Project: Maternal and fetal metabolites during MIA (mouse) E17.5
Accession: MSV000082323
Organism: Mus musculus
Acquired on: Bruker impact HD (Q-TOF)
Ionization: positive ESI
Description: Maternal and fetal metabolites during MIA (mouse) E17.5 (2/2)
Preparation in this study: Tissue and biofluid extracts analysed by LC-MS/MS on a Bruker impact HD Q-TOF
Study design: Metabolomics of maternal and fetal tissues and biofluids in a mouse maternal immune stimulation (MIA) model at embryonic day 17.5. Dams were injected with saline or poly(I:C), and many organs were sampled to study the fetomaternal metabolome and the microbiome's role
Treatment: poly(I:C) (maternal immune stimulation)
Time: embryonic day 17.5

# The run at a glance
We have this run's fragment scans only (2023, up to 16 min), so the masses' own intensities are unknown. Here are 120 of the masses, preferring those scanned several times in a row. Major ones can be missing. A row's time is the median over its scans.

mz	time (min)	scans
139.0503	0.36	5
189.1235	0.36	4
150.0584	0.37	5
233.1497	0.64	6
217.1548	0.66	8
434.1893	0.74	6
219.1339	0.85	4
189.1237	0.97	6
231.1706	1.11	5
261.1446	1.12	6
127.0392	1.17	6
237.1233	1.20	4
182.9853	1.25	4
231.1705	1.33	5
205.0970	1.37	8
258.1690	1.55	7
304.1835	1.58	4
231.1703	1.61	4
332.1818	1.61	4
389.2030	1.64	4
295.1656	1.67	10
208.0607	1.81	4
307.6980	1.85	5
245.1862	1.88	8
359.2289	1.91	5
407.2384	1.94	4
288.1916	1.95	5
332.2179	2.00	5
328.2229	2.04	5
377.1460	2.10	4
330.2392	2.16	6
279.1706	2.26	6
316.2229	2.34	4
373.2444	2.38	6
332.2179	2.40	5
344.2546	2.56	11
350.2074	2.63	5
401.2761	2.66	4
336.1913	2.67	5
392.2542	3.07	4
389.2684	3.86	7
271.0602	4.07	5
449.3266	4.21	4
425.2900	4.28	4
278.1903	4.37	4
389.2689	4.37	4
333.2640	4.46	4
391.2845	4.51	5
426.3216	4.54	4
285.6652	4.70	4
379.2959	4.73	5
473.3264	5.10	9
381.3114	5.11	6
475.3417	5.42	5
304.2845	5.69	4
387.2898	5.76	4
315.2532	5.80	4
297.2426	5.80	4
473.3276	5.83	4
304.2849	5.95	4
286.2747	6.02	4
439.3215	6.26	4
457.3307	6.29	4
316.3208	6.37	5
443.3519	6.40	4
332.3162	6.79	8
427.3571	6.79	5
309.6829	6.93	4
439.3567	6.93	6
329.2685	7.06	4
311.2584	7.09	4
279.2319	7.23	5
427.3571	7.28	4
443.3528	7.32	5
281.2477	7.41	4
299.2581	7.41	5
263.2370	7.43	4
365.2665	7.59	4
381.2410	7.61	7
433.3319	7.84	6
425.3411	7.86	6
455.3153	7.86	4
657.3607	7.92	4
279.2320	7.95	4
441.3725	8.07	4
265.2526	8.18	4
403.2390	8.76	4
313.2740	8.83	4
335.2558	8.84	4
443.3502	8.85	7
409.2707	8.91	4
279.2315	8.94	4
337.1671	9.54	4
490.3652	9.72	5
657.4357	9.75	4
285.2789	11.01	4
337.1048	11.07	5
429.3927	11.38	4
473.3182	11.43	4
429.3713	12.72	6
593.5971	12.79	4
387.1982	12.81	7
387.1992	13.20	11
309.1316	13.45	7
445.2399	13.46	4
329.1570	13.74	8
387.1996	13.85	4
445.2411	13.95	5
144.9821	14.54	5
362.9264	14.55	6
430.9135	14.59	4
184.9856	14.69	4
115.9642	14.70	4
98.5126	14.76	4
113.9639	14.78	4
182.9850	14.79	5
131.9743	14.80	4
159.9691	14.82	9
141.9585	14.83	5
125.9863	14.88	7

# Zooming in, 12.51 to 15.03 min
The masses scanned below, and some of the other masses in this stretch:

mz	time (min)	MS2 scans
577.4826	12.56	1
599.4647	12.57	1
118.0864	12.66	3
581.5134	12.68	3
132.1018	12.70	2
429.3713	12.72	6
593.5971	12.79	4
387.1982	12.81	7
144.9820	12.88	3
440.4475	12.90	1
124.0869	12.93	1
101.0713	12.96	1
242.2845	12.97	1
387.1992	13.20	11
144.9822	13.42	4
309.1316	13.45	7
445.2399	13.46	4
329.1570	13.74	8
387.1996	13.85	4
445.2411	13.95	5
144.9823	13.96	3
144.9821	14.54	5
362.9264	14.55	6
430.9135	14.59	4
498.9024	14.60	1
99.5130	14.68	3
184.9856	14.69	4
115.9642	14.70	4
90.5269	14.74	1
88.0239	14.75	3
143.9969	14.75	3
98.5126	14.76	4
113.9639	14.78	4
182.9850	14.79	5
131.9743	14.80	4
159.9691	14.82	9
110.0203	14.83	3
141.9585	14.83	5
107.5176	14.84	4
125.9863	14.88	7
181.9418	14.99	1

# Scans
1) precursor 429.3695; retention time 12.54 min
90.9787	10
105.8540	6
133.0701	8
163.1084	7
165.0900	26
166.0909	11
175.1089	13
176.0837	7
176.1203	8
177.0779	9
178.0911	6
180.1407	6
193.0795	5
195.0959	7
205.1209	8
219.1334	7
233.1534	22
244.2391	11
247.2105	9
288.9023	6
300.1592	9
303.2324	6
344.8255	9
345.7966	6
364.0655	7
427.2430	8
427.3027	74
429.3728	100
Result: Tentative composition C29H49O2+. A better scan would help confirm this.

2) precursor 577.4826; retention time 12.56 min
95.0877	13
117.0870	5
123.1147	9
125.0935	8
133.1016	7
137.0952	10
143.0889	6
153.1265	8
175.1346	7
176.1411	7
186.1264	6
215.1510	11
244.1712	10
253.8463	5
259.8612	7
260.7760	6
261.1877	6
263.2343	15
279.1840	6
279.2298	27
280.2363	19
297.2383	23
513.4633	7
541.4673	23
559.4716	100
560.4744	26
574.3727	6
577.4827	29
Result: The ion is C36H65O5+.

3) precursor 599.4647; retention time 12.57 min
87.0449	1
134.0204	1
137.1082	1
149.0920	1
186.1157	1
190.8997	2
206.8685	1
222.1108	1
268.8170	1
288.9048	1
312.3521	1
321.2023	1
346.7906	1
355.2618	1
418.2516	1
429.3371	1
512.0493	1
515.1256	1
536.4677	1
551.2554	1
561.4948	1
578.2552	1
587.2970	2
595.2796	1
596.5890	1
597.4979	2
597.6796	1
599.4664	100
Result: The ion is C36H64NaO5+. This ion alone may not settle the call.

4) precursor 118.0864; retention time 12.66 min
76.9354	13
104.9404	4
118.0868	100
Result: The ion is C5H12NO2+. A better scan would help confirm this.

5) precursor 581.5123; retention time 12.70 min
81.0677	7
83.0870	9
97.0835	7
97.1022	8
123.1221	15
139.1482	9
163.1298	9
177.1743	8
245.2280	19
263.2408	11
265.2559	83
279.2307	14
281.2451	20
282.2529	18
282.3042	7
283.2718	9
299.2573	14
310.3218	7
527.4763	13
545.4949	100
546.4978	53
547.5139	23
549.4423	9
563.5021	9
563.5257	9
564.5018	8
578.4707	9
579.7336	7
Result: Tentative composition C36H69O5+. Confidence 0.82.
Assigned peaks: 97.1022: C7H13+; 139.1482: C10H19+; 245.2280: C18H29+; 279.2307: C18H31O2+; 299.2573: C18H35O3+; 545.4949: C36H65O3+; 563.5021: C36H67O4+

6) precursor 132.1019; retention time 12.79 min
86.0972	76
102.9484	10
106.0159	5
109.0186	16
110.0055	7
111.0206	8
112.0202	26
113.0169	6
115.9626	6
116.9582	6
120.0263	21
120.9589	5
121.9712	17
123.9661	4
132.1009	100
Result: The ion is C6H14NO2+. A better scan would help confirm this.

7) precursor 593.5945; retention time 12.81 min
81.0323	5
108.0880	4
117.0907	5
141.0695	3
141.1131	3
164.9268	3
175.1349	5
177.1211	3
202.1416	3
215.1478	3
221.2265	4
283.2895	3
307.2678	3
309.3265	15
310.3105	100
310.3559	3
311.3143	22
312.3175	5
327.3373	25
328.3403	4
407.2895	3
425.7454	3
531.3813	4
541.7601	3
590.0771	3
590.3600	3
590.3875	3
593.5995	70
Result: [M+H]+ of C38H76N2O2; probably CCCCCCCCCCCCCCCCCC(=O)NCCNC(=O)CCCCCCCCCCCCCCCCC or a near isomer. Confidence 0.71. Class: Fatty Acyls.
Assigned peaks: 81.0323: C5H5O+; 117.0907: C6H13O2+; 221.2265: C16H29+; 309.3265: C20H41N2+; 310.3105: C20H40NO+; 327.3373: C20H43N2O+; 593.5995: C38H77N2O2+ precursor

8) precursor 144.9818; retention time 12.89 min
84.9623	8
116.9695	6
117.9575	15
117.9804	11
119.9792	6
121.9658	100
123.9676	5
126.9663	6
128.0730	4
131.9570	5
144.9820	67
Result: Reads as inorganic or metal-containing ion. Confidence 0.80.

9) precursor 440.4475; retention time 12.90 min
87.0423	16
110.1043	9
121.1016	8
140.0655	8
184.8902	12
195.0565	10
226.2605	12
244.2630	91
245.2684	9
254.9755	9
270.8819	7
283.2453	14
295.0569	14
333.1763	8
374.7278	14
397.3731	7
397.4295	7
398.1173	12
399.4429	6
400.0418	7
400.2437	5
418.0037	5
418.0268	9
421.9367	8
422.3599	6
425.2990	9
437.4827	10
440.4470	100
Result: Tentative composition C28H58NO2+.

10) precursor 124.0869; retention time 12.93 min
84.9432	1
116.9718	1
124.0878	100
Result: The ion is C6H10N3+. A better scan would help confirm this.

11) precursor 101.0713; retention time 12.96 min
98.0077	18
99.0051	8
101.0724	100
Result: Tentative composition C4H9N2O+.

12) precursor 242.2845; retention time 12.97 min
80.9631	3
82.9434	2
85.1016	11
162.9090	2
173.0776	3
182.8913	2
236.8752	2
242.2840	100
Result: The ion is C16H36N+.

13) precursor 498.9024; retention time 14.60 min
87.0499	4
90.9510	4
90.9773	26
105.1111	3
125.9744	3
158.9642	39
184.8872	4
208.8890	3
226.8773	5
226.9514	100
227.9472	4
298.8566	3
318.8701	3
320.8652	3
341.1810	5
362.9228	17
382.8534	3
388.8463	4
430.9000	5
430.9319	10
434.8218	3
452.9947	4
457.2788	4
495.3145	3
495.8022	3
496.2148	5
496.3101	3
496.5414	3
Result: Reads as salt cluster ion. Confidence 0.80.

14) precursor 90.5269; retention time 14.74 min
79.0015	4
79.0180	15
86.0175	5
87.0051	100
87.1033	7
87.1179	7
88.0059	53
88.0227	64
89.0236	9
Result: No annotation.

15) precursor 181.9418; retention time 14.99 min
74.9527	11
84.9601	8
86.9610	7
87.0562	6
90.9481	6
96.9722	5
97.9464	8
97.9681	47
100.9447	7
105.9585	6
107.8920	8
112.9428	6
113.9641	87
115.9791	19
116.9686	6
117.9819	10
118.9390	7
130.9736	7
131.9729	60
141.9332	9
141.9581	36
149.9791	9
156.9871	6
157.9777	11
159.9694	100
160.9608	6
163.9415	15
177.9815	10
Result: Reads as inorganic or metal-containing ion. Confidence 0.80.

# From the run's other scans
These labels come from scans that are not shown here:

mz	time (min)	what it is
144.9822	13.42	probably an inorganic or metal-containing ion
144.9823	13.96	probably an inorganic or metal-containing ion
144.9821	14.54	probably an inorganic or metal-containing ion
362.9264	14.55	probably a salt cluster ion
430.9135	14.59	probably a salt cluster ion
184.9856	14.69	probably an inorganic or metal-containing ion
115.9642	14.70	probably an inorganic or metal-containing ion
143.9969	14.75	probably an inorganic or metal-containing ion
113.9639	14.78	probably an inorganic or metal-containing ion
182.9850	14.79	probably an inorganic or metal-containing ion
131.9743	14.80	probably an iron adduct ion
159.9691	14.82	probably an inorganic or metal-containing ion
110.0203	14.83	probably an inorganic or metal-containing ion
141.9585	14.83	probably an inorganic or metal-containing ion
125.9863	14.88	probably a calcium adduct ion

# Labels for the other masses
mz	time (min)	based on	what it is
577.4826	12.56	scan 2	probably C36H65O5+
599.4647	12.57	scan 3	probably C36H64NaO5+
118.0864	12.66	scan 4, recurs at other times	probably C5H12NO2+ (perhaps background, or a peak's tail)
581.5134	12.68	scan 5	tentatively C36H69O5+
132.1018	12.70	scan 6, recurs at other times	probably C6H14NO2+ (perhaps background, or a peak's tail)
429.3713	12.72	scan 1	tentatively C29H49O2+
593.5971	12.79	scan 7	likely CCCCCCCCCCCCCCCCCC(=O)NCCNC(=O)CCCCCCCCCCCCCCCCC or an isomer, C38H76N2O2 [M+H]+, usually a lab contaminant
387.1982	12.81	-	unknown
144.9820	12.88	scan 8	probably an inorganic or metal-containing ion
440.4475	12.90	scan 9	tentatively C28H58NO2+
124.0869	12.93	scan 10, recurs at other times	probably C6H10N3+ (perhaps background, or a peak's tail)
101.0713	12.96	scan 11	tentatively C4H9N2O+
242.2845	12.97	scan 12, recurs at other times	probably C16H36N+ (perhaps background, or a peak's tail)
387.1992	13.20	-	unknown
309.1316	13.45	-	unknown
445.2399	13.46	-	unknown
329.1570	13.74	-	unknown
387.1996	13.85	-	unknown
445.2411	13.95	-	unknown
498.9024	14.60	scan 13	probably a salt cluster ion
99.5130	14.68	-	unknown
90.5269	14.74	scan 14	unknown
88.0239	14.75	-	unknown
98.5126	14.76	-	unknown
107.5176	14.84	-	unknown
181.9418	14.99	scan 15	probably an inorganic or metal-containing ion